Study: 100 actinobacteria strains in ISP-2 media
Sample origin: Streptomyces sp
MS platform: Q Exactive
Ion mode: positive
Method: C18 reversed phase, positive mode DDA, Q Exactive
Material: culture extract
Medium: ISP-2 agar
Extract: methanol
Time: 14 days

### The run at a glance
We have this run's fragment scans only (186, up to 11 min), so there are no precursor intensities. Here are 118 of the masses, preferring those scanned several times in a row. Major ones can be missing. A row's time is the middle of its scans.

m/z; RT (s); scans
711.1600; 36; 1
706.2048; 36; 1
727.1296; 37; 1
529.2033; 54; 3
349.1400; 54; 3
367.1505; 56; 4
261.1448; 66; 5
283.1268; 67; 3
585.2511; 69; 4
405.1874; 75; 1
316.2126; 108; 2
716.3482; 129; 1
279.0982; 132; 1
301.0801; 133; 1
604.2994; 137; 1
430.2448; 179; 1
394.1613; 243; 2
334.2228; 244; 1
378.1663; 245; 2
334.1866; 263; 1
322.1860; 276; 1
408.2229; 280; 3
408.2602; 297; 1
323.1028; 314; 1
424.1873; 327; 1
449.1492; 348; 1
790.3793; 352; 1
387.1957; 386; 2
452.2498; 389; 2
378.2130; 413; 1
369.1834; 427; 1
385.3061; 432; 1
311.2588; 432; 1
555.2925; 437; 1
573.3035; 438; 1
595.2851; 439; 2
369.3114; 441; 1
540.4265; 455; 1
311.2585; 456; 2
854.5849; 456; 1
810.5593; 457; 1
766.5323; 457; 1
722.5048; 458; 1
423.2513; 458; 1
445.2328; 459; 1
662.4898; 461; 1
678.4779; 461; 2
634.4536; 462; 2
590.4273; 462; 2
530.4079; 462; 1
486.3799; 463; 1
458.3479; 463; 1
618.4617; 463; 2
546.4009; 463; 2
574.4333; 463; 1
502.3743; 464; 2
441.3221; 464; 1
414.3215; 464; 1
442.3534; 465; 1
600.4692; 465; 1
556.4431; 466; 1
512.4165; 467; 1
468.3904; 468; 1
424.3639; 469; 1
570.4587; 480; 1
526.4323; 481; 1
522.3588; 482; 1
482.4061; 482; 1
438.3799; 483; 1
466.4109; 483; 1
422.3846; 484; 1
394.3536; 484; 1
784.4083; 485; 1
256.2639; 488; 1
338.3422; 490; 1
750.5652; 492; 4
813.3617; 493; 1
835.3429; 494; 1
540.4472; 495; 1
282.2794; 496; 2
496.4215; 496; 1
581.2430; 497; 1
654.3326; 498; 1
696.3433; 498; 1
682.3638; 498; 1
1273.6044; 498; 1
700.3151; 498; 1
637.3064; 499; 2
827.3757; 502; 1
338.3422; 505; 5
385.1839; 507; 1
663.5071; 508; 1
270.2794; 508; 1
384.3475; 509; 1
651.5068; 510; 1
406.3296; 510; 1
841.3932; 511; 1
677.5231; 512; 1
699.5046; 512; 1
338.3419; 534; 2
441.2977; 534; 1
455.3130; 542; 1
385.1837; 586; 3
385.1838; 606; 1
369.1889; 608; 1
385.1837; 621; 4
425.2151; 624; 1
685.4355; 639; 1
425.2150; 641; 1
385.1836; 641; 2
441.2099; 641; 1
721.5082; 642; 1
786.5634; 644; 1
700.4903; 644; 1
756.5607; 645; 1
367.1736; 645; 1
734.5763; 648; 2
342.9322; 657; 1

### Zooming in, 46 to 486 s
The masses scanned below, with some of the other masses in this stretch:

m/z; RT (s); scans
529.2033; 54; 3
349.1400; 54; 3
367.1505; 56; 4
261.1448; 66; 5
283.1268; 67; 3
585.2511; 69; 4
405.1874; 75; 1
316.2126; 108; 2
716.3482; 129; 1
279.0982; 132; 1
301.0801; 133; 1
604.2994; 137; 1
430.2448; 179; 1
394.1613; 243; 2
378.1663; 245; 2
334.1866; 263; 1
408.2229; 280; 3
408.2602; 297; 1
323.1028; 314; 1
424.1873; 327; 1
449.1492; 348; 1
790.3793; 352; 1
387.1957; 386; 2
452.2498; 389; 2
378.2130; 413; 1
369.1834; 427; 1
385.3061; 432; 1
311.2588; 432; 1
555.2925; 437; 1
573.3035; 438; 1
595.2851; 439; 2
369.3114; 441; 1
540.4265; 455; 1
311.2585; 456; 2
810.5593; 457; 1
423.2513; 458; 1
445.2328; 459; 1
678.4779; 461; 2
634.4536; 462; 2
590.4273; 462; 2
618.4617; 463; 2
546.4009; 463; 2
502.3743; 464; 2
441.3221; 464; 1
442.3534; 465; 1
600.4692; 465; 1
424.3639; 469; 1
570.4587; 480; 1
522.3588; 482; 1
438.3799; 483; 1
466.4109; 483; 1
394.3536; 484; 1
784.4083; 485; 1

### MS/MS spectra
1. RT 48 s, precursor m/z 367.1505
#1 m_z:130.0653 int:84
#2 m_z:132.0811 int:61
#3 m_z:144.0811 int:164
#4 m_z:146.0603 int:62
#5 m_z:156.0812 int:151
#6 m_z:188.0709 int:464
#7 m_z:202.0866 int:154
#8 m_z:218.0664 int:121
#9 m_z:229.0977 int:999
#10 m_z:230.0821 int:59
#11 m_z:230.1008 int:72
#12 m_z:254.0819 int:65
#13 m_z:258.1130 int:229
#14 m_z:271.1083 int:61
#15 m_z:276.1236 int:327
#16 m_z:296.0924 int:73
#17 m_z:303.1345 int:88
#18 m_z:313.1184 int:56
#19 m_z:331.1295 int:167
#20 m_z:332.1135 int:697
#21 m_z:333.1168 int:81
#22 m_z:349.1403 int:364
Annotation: Likely 1-beta-D-Glucopyranosyl-L-tryptophan, NC(Cc1cn(C2OC(CO)C(O)C(O)C2O)c2ccccc12)C(=O)O or a close isomer (C17H22N2O7, [M+H]+). (p = 0.84).
Peak assignments: m/z 130.0653 C9H8N+; m/z 132.0811 C9H10N+; m/z 144.0811 C10H10N+; m/z 146.0603 C9H8NO+; m/z 156.0812 C11H10N+; m/z 188.0709 C11H10NO2+ (loss of C6H13NO5); m/z 202.0866 C12H12NO2+ (loss of C5H11NO5); m/z 218.0664 C8H12NO6+ (loss of C9H11NO); m/z 229.0977 C13H13N2O2+ (loss of C4H10O5); m/z 230.0821 C13H12NO3+ (loss of C4H11NO4); m/z 254.0819 C15H12NO3+; m/z 258.1130 C15H16NO3+ (loss of C2H7NO4); m/z 271.1083 C15H15N2O3+; m/z 276.1236 C15H18NO4+ (loss of C2H5NO3); m/z 296.0924 C17H14NO4+; m/z 303.1345 C16H19N2O4+ (loss of CH2O2 + H2O); m/z 313.1184 C17H17N2O4+ (loss of 3 H2O); m/z 331.1295 C17H19N2O5+ (loss of 2 H2O); m/z 332.1135 C17H18NO6+ (loss of H2O + NH3); m/z 349.1403 C17H21N2O6+ (loss of H2O)

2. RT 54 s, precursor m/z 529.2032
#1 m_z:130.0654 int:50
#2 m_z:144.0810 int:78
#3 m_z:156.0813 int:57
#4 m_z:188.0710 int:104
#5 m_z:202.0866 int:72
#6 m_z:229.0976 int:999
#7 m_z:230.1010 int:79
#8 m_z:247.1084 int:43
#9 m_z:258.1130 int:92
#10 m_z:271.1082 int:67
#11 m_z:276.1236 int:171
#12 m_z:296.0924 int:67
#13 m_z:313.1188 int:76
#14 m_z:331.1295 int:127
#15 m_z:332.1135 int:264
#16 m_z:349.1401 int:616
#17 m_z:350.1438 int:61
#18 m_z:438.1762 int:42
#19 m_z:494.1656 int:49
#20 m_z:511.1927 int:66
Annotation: Likely formula C23H32N2O12 ([M+H]+, ion C23H33N2O12+). (p = 0.99).
Peak assignments: m/z 130.0654 C9H8N+; m/z 144.0810 C10H10N+; m/z 156.0813 C11H10N+; m/z 188.0710 C11H10NO2+; m/z 202.0866 C12H12NO2+; m/z 229.0976 C13H13N2O2+; m/z 247.1084 C13H15N2O3+; m/z 258.1130 C15H16NO3+; m/z 271.1082 C15H15N2O3+; m/z 276.1236 C15H18NO4+; m/z 331.1295 C17H19N2O5+ (loss of C6H14O7); m/z 332.1135 C17H18NO6+ (loss of C6H15NO6); m/z 349.1401 C17H21N2O6+ (loss of C6H12O6); m/z 438.1762 C21H28NO9+ (loss of C2H5NO3); m/z 494.1656 C23H28NO11+ (loss of H2O + NH3); m/z 511.1927 C23H31N2O11+ (loss of H2O)

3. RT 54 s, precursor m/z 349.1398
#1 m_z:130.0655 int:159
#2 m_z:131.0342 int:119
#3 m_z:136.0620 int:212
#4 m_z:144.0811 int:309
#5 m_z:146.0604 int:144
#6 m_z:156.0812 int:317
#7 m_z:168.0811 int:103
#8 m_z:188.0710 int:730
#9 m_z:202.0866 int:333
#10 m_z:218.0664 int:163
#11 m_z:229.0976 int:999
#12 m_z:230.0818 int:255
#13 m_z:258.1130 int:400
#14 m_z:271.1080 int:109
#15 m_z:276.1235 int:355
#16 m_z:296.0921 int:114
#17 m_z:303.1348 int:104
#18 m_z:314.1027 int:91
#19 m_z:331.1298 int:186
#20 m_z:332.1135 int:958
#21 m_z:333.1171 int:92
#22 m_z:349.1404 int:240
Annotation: Appears at about the same time as scan 1, and the two masses fit one molecule, C17H22N2O7, as [M+H]+ there and [M+H-H2O]+ here. So this ion is probably C17H21N2O6+.
Peak assignments: m/z 130.0655 C9H8N+; m/z 131.0342 C5H7O4+; m/z 144.0811 C10H10N+; m/z 146.0604 C9H8NO+; m/z 156.0812 C11H10N+ (loss of C6H11NO6); m/z 168.0811 C12H10N+ (loss of C5H11NO6); m/z 188.0710 C11H10NO2+ (loss of C6H11NO4); m/z 202.0866 C12H12NO2+ (loss of C5H9NO4); m/z 218.0664 C8H12NO6+ (loss of C9H9N); m/z 229.0976 C13H13N2O2+ (loss of C4H8O4); m/z 230.0818 C13H12NO3+ (loss of C4H9NO3); m/z 258.1130 C15H16NO3+ (loss of C2H5NO3); m/z 271.1080 C15H15N2O3+ (loss of C2H6O3); m/z 276.1235 C15H18NO4+ (loss of C2H3NO2); m/z 296.0921 C17H14NO4+ (loss of 2 H2O + NH3); m/z 303.1348 C16H19N2O4+ (loss of CH2O2); m/z 314.1027 C17H16NO5+ (loss of H2O + NH3); m/z 331.1298 C17H19N2O5+ (loss of H2O); m/z 332.1135 C17H18NO6+ (loss of NH3); m/z 349.1404 precursor

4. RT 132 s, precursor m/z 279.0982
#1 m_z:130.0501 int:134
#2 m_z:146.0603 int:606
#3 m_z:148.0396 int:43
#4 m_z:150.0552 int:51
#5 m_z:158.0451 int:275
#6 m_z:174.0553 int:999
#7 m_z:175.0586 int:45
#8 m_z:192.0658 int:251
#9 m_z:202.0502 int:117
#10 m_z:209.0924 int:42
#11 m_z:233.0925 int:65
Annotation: Likely formula C13H14N2O5 ([M+H]+, ion C13H15N2O5+). (p = 0.98).
Ranked candidates for C13H14N2O5 [M+H]+: 2-acetamido-4-(2-formamidophenyl)-4-oxobutanoic acid, CC(=O)NC(CC(=O)c1ccccc1NC=O)C(=O)O (in silico), p=0.15; CC(=O)C(=O)NC(CC(=O)c1ccccc1N)C(=O)O, p=0.05; none of these, p=0.80
Peak assignments: m/z 130.0501 C5H8NO3+ (loss of C8H7NO2); m/z 146.0603 C9H8NO+ (loss of C4H7NO4); m/z 148.0396 C8H6NO2+ (loss of C5H9NO3); m/z 150.0552 C8H8NO2+ (loss of C5H7NO3); m/z 158.0451 C6H8NO4+ (loss of C7H7NO); m/z 174.0553 C10H8NO2+ (loss of C3H7NO3); m/z 192.0658 C10H10NO3+ (loss of C3H5NO2); m/z 202.0502 C11H8NO3+ (loss of C2H7NO2); m/z 209.0924 C10H13N2O3+ (loss of C3H2O2); m/z 233.0925 C12H13N2O3+ (loss of CH2O2)

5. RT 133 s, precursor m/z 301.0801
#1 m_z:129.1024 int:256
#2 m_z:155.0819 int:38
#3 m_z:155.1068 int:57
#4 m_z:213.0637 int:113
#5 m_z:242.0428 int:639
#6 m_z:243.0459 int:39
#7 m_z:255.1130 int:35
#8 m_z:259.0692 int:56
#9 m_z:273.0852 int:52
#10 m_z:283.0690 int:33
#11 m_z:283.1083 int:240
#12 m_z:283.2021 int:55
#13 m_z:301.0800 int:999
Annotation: Appears at about the same time as scan 4, and the two masses fit one molecule, C13H14N2O5, as [M+H]+ there and [M+Na]+ here. So this ion is probably C13H14N2NaO5+.
Peak assignments: m/z 155.0819 C7H11N2O2+ (loss of C6H3NaO3); m/z 213.0637 C10H10N2NaO2+ (loss of C3H4O3); m/z 242.0428 C11H9NNaO4+ (loss of C2H5NO); m/z 259.0692 C11H12N2NaO4+ (loss of C2H2O); m/z 273.0852 C12H14N2NaO4+ (loss of CO); m/z 283.0690 C13H12N2NaO4+ (loss of H2O); m/z 301.0800 precursor

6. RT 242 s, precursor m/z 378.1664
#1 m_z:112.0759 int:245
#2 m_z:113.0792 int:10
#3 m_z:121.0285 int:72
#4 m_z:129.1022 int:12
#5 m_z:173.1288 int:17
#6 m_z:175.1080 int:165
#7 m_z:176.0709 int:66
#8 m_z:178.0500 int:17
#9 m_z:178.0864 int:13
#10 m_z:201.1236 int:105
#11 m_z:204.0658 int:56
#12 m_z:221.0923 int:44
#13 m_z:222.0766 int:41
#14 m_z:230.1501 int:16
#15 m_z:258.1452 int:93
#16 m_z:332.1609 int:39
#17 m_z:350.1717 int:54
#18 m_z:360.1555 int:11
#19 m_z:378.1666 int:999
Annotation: Likely formula C18H23N3O6 ([M+H]+, ion C18H24N3O6+). (p = 0.83). Likely class: Carboxylic acids and derivatives.
Ranked candidates for C18H23N3O6 [M+H]+: CC1OC(c2ccccc2O)=NC1C(=O)NC(CCCCNC=O)C(=O)O (in silico), p=0.12; none of these, p=0.88
Peak assignments: m/z 112.0759 C6H10NO+; m/z 121.0285 C7H5O2+; m/z 129.1022 C6H13N2O+; m/z 173.1288 C8H17N2O2+; m/z 175.1080 C7H15N2O3+; m/z 176.0709 C10H10NO2+; m/z 178.0500 C9H8NO3+; m/z 178.0864 C10H12NO2+; m/z 201.1236 C9H17N2O3+ (loss of C9H7NO3); m/z 204.0658 C11H10NO3+ (loss of C7H14N2O3); m/z 221.0923 C11H13N2O3+ (loss of C7H11NO3); m/z 222.0766 C11H12NO4+ (loss of C7H12N2O2); m/z 230.1501 C10H20N3O3+ (loss of C8H4O3); m/z 258.1452 C11H20N3O4+ (loss of C7H4O2); m/z 332.1609 C17H22N3O4+ (loss of CH2O2); m/z 350.1717 C17H24N3O5+ (loss of CO); m/z 360.1555 C18H22N3O5+ (loss of H2O); m/z 378.1666 precursor

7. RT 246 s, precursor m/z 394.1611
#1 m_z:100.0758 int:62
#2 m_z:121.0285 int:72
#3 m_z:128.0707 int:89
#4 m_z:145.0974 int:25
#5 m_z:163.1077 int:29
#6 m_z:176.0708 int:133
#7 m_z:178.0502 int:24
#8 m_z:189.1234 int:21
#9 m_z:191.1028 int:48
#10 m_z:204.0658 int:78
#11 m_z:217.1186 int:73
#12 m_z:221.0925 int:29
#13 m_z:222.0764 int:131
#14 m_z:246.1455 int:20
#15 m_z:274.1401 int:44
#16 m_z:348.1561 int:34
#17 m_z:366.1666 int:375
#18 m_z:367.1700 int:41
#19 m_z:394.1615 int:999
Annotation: Likely formula C18H23N3O7 ([M+H]+, ion C18H24N3O7+). (p = 0.95).
Ranked candidates for C18H23N3O7 [M+H]+: CC1OC(c2ccccc2O)=NC1C(=O)NC(CCCCN(O)C=O)C(=O)O (in silico), p=0.13; none of these, p=0.87
Peak assignments: m/z 100.0758 C5H10NO+; m/z 121.0285 C7H5O2+; m/z 128.0707 C6H10NO2+; m/z 145.0974 C6H13N2O2+; m/z 163.1077 C6H15N2O3+; m/z 176.0708 C10H10NO2+; m/z 178.0502 C9H8NO3+; m/z 189.1234 C8H17N2O3+; m/z 191.1028 C7H15N2O4+; m/z 204.0658 C11H10NO3+ (loss of C7H14N2O4); m/z 217.1186 C9H17N2O4+ (loss of C9H7NO3); m/z 221.0925 C11H13N2O3+ (loss of C7H11NO4); m/z 222.0764 C11H12NO4+ (loss of C7H12N2O3); m/z 246.1455 C10H20N3O4+ (loss of C8H4O3); m/z 274.1401 C11H20N3O5+ (loss of C7H4O2); m/z 348.1561 C17H22N3O5+ (loss of CH2O2); m/z 366.1666 C17H24N3O6+ (loss of CO); m/z 394.1615 precursor

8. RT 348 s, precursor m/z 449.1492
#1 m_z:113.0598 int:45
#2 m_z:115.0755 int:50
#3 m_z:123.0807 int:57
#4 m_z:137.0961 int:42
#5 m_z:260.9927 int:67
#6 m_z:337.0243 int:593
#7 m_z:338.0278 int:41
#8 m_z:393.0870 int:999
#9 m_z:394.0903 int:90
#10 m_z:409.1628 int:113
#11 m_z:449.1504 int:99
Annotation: Losses from the precursor: C4H8 to 393.0870. Small ions: 115.0755 C6H11O2+. Candidate ion formulas, none certain: C28H21N2O4+ 0.27; C20H25N4O6S+ 0.24. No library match.

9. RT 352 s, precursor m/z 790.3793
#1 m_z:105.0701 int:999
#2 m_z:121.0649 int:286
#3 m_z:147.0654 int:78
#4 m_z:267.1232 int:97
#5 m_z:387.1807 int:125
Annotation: Tentative composition C44H56NO12+. Another ion of the same compound would help confirm this. (p = 0.56).
Peak assignments: m/z 105.0701 C8H9+; m/z 121.0649 C8H9O+; m/z 147.0654 C6H11O4+; m/z 267.1232 C14H19O5+; m/z 387.1807 C22H27O6+

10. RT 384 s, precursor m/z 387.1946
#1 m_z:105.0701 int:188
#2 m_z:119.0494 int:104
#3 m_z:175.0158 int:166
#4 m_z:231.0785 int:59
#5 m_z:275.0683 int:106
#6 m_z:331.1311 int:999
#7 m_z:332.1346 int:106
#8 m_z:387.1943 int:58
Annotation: Losses from the precursor: C4H8 to 331.1311. Small ions: 105.0701 C8H9+. Formula: undetermined. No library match.

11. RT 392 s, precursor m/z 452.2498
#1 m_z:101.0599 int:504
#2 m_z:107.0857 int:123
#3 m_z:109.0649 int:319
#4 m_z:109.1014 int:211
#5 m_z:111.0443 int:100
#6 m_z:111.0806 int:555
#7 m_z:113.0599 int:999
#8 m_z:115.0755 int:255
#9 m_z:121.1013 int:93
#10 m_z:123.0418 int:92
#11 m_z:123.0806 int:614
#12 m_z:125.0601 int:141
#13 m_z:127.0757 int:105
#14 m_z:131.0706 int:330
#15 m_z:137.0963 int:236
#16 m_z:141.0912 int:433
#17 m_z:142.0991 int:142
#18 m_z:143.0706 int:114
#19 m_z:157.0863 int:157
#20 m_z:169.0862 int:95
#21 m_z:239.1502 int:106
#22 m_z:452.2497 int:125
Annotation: Tentative composition C20H38NO10+. (p = 0.55).
Peak assignments: m/z 101.0599 C5H9O2+; m/z 107.0857 C8H11+; m/z 109.0649 C7H9O+; m/z 109.1014 C8H13+; m/z 111.0443 C6H7O2+; m/z 111.0806 C7H11O+; m/z 113.0599 C6H9O2+; m/z 115.0755 C6H11O2+; m/z 121.1013 C9H13+; m/z 125.0601 C7H9O2+; m/z 127.0757 C7H11O2+; m/z 131.0706 C6H11O3+; m/z 137.0963 C9H13O+; m/z 141.0912 C8H13O2+; m/z 143.0706 C7H11O3+; m/z 157.0863 C8H13O3+; m/z 169.0862 C9H13O3+; m/z 239.1502 C10H23O6+; m/z 452.2497 precursor

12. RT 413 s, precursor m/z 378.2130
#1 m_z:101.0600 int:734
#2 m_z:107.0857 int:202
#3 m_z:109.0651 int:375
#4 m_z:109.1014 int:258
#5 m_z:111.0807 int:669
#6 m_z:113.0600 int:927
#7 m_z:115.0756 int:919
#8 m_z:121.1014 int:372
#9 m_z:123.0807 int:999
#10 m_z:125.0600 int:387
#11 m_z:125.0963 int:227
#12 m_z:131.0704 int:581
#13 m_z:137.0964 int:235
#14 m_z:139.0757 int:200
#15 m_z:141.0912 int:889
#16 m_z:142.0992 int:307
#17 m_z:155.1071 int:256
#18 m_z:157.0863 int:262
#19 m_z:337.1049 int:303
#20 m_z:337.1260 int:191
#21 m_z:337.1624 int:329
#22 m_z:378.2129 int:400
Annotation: Tentative composition C17H32NO8+. (p = 0.58).
Peak assignments: m/z 101.0600 C5H9O2+; m/z 107.0857 C8H11+; m/z 109.0651 C7H9O+; m/z 109.1014 C8H13+; m/z 111.0807 C7H11O+; m/z 113.0600 C6H9O2+; m/z 115.0756 C6H11O2+; m/z 121.1014 C9H13+; m/z 125.0600 C7H9O2+; m/z 125.0963 C8H13O+; m/z 131.0704 C6H11O3+; m/z 137.0964 C9H13O+; m/z 139.0757 C8H11O2+; m/z 141.0912 C8H13O2+; m/z 155.1071 C9H15O2+; m/z 157.0863 C8H13O3+; m/z 378.2129 precursor

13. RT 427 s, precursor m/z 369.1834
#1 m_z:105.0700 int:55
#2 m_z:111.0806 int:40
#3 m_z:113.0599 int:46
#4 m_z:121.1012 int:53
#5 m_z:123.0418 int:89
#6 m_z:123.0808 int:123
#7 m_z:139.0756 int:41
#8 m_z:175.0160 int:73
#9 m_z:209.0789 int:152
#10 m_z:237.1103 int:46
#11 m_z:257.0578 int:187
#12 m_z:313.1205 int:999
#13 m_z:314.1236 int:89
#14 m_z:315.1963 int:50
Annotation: Losses from the precursor: C4H8 to 313.1205. Small ions: 121.1012 C9H13+, 105.0700 C8H9+. Formula: undetermined. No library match.

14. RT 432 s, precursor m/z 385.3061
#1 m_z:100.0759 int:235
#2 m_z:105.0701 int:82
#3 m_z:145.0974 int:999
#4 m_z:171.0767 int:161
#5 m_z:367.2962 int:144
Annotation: Likely formula C21H40N2O4 ([M+H]+, ion C21H41N2O4+). (p = 0.89). Likely class: Carboxylic acids and derivatives.
Ranked candidates for C21H40N2O4 [M+H]+: CCCCCCCCCCCC(O)C(C)C(=O)NC1CCCCN(O)C1=O (in silico), p=0.11; none of these, p=0.89
Peak assignments: m/z 100.0759 C5H10NO+; m/z 105.0701 C8H9+; m/z 145.0974 C6H13N2O2+; m/z 171.0767 C7H11N2O3+; m/z 367.2962 C21H39N2O3+ (loss of H2O)

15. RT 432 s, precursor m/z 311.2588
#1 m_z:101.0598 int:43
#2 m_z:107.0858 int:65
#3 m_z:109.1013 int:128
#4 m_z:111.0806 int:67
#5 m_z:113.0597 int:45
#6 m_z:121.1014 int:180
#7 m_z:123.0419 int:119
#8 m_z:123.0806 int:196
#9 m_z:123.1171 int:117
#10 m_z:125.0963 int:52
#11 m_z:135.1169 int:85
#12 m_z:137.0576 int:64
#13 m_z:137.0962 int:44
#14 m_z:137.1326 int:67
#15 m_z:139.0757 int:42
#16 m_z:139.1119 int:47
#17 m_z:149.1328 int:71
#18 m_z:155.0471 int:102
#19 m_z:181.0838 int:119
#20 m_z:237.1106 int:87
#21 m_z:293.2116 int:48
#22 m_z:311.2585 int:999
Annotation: A weak lead: MG 16:1, C19H36O4, [M+H-H2O]+. (p = 0.54).
Peak assignments: m/z 101.0598 C5H9O2+; m/z 107.0858 C8H11+; m/z 109.1013 C8H13+; m/z 111.0806 C7H11O+; m/z 113.0597 C6H9O2+ (loss of C13H26O); m/z 121.1014 C9H13+ (loss of C10H22O3); m/z 123.1171 C9H15+ (loss of C10H20O3); m/z 125.0963 C8H13O+ (loss of C11H22O2); m/z 135.1169 C10H15+ (loss of C9H20O3); m/z 137.0962 C9H13O+ (loss of C10H22O2); m/z 137.1326 C10H17+ (loss of C9H18O3); m/z 139.0757 C8H11O2+ (loss of C11H24O); m/z 139.1119 C9H15O+ (loss of C10H20O2); m/z 149.1328 C11H17+ (loss of C8H18O3); m/z 311.2585 precursor

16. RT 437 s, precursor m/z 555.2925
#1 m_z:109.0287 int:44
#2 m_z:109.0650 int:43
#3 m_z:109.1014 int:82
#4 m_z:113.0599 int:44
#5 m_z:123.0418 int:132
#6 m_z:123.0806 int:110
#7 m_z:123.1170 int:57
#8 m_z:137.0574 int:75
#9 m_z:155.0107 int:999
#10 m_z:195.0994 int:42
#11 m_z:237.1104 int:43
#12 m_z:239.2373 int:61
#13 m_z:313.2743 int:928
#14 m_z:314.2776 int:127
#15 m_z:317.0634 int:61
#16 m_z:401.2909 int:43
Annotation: Likely the lipid LPI 16:0 (C25H49O12P, [M+H-H2O]+). A better scan would help confirm this. (p = 0.76).
Peak assignments: m/z 109.0287 C6H5O2+; m/z 109.0650 C7H9O+; m/z 109.1014 C8H13+; m/z 113.0599 C6H9O2+; m/z 123.1170 C9H15+; m/z 155.0107 C3H8O5P+; m/z 239.2373 C16H31O+; m/z 313.2743 C19H37O3+; m/z 317.0634 C9H18O10P+; m/z 401.2909 C22H41O6+ (loss of C3H7O5P)

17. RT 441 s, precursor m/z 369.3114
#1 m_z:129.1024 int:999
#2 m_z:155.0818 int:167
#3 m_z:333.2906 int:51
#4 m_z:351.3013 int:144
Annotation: Likely formula C21H40N2O3 ([M+H]+, ion C21H41N2O3+). (p = 0.73).
Ranked candidates for C21H40N2O3 [M+H]+: CCCCCCCCCCCC(O)C(C)C(=O)NC1CCCCNC1=O (in silico), p=0.10; CCCCCCCCCCCCC(O)CC(=O)NC1CCCCNC1=O (in silico), p=0.03; none of these, p=0.87
Peak assignments: m/z 129.1024 C6H13N2O+; m/z 155.0818 C7H11N2O2+; m/z 333.2906 C21H37N2O+ (loss of 2 H2O); m/z 351.3013 C21H39N2O2+ (loss of H2O)

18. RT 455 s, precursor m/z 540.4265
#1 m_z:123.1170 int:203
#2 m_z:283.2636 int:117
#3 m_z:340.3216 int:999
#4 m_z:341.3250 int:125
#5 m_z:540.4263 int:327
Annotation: The ion is C31H58NO6+. (p = 0.96).
Peak assignments: m/z 123.1170 C9H15+; m/z 283.2636 C18H35O2+; m/z 340.3216 C21H42NO2+; m/z 540.4263 precursor

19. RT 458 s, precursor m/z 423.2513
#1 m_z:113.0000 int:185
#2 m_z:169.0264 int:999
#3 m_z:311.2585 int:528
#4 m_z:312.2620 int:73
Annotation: Likely formula C20H39O7P ([M+H]+, ion C20H40O7P+). (p = 0.94). Likely class: Glycerophospholipids.
Ranked candidates for C20H39O7P [M+H]+: CCCCCCC=CCCCCCCCC(=O)OCC(O)COP(=O)(O)OC (in silico), p=0.18; none of these, p=0.82
Peak assignments: m/z 113.0000 CH6O4P+; m/z 169.0264 C4H10O5P+; m/z 311.2585 C19H35O3+ (loss of CH5O4P)

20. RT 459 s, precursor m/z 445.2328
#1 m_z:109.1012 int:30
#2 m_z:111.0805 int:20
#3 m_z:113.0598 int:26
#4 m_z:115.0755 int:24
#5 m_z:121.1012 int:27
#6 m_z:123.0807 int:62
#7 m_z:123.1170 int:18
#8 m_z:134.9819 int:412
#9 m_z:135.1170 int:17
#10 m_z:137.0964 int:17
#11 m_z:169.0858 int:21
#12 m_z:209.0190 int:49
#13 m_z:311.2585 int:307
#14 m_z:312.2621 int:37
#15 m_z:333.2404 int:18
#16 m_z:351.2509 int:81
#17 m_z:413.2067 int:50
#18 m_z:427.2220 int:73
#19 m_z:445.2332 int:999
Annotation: Comes out with scan 19, and together they fit one molecule, C20H39O7P, as [M+H]+ there and [M+Na]+ here. The ion is then C20H39NaO7P+.
Ranked candidates for C20H39O7P [M+Na]+: CCCCCCC=CCCCCCCCC(=O)OCC(O)COP(=O)(O)OC (in silico), p=0.21; none of these, p=0.79
Peak assignments: m/z 109.1012 C8H13+; m/z 111.0805 C7H11O+; m/z 113.0598 C6H9O2+; m/z 115.0755 C6H11O2+; m/z 121.1012 C9H13+; m/z 123.1170 C9H15+; m/z 134.9819 CH5NaO4P+; m/z 135.1170 C10H15+; m/z 137.0964 C9H13O+; m/z 169.0858 C9H13O3+; m/z 209.0190 C4H11NaO6P+; m/z 311.2585 C19H35O3+ (loss of CH4NaO4P); m/z 333.2404 C19H34NaO3+ (loss of CH5O4P); m/z 351.2509 C19H36NaO4+ (loss of CH3O3P); m/z 413.2067 C19H35NaO6P+ (loss of CH4O); m/z 427.2220 C20H37NaO6P+ (loss of H2O); m/z 445.2332 precursor

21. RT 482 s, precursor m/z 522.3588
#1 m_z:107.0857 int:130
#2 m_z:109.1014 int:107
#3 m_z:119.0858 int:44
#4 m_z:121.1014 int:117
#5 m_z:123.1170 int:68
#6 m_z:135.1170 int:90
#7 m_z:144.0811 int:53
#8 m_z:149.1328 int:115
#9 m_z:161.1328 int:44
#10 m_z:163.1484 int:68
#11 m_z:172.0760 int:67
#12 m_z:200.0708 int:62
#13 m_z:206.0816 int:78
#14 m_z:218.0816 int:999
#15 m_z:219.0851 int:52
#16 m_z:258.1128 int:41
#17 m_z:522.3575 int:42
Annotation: The ion is best explained as C33H48NO4+.
Peak assignments: m/z 107.0857 C8H11+; m/z 109.1014 C8H13+; m/z 119.0858 C9H11+; m/z 121.1014 C9H13+; m/z 123.1170 C9H15+; m/z 135.1170 C10H15+; m/z 144.0811 C10H10N+; m/z 149.1328 C11H17+; m/z 161.1328 C12H17+; m/z 163.1484 C12H19+; m/z 172.0760 C11H10NO+; m/z 200.0708 C12H10NO2+; m/z 206.0816 C11H12NO3+; m/z 218.0816 C12H12NO3+; m/z 258.1128 C15H16NO3+; m/z 522.3575 precursor

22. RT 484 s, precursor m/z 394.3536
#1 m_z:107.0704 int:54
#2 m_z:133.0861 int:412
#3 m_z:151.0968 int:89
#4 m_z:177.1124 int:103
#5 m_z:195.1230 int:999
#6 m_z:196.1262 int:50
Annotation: Likely formula C21H44O5 ([M+NH4]+, ion C21H48NO5+). (p = 0.96). Likely class: Organooxygen compounds.
Ranked candidates for C21H44O5 [M+NH4]+: 2-[2-[2-(2-tridecoxyethoxy)ethoxy]ethoxy]ethanol, CCCCCCCCCCCCCOCCOCCOCCOCCO, p=0.43; 2-[2-[2-(2-tridecan-7-yloxyethoxy)ethoxy]ethoxy]ethanol, CCCCCCC(CCCCCC)OCCOCCOCCOCCO, p=0.03; CCCCCCCCCCCC(C)OCCOCCOCCOCCO (in silico), p=0.03; none of these, p=0.51
Peak assignments: m/z 107.0704 C4H11O3+; m/z 151.0968 C6H15O4+; m/z 195.1230 C8H19O5+ (loss of C13H29N)

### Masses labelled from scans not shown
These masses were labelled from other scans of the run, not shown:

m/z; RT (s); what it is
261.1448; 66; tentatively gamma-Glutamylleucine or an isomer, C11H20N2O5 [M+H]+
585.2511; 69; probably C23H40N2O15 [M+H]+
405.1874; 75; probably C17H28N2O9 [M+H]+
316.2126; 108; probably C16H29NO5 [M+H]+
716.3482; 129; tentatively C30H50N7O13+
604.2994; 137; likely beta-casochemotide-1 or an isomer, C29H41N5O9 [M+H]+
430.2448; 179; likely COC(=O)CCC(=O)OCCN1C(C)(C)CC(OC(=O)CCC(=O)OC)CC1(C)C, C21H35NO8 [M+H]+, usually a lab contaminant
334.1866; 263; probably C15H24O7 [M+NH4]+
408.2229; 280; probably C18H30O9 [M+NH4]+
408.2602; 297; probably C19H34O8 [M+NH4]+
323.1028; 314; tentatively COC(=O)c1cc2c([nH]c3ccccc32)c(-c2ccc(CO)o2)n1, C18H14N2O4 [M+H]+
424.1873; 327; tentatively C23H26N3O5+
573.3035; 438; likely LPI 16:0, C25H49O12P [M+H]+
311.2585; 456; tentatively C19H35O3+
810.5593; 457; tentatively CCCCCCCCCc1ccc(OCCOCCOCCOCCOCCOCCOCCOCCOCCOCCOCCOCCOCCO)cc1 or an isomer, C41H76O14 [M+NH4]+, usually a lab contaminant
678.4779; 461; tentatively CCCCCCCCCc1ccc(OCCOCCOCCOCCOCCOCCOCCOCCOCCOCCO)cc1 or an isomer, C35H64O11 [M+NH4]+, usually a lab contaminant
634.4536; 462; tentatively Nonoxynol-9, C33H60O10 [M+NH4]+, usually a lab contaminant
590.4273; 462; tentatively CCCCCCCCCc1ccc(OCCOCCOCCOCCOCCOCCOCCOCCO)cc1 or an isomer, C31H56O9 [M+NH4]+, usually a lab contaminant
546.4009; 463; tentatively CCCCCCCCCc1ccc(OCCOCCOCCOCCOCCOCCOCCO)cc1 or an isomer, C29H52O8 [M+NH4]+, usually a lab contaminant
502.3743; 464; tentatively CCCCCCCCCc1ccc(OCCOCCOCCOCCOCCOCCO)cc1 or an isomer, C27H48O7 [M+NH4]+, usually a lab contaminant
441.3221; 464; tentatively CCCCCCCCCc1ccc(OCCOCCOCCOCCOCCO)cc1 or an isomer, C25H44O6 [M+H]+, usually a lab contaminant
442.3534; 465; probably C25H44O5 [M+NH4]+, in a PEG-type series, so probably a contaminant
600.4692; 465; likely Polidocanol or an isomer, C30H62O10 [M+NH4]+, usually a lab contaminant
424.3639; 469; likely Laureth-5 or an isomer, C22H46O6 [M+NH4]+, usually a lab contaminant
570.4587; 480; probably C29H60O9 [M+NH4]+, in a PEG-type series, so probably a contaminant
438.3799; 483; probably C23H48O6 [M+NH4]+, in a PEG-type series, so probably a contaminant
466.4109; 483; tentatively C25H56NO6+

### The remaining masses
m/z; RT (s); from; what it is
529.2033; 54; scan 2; probably C23H32N2O12 [M+H]+
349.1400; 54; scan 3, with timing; probably [M+H-H2O]+ of the molecule that gives 367.1505 (likely 1-beta-D-Glucopyranosyl-L-tryptophan or an isomer)
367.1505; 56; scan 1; likely 1-beta-D-Glucopyranosyl-L-tryptophan or an isomer, C17H22N2O7 [M+H]+
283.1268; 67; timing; probably [M+Na]+ of the molecule that gives 261.1448 (tentatively gamma-Glutamylleucine or an isomer)
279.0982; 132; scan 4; probably C13H14N2O5 [M+H]+
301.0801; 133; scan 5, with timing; probably [M+Na]+ of the molecule that gives 279.0982 (C13H14N2O5)
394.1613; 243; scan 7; probably C18H23N3O7 [M+H]+
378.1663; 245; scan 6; probably C18H23N3O6 [M+H]+
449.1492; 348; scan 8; no label
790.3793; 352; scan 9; tentatively C44H56NO12+
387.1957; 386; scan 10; no label
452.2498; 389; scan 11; tentatively C20H38NO10+
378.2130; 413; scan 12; tentatively C17H32NO8+
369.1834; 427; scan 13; no label
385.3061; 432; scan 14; probably C21H40N2O4 [M+H]+
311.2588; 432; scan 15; tentatively MG 16:1, C19H36O4 [M+H-H2O]+
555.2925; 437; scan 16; likely LPI 16:0, C25H49O12P [M+H-H2O]+
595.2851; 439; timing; probably [M+Na]+ of the molecule that gives 573.3035 (likely LPI 16:0)
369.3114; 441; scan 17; probably C21H40N2O3 [M+H]+
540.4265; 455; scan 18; C31H58NO6+
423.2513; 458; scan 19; probably C20H39O7P [M+H]+
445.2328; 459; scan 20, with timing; probably [M+Na]+ of the molecule that gives 423.2513 (C20H39O7P)
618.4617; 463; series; probably an ethoxylated polymer, in a series with steps of C2H4O
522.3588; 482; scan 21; C33H48NO4+
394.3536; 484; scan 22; probably C21H44O5 [M+NH4]+, in a PEG-type series, so probably a contaminant
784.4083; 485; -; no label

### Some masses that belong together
- At 56 s, 2 masses probably come from one molecule, likely 1-beta-D-Glucopyranosyl-L-tryptophan or an isomer (C17H22N2O7): 367.1505 [M+H]+ and 349.1400 [M+H-H2O]+.
- At 66 s, 2 masses probably come from one molecule, tentatively gamma-Glutamylleucine or an isomer (C11H20N2O5): 261.1448 [M+H]+ and 283.1268 [M+Na]+.
- At 132 s, 2 masses probably come from one molecule, C13H14N2O5: 279.0982 [M+H]+ and 301.0801 [M+Na]+.
- At 438 s, 2 masses probably come from one molecule, likely LPI 16:0 (C25H49O12P): 573.3035 [M+H]+ and 595.2851 [M+Na]+.
- At 458 s, 2 masses probably come from one molecule, C20H39O7P: 423.2513 [M+H]+ and 445.2328 [M+Na]+.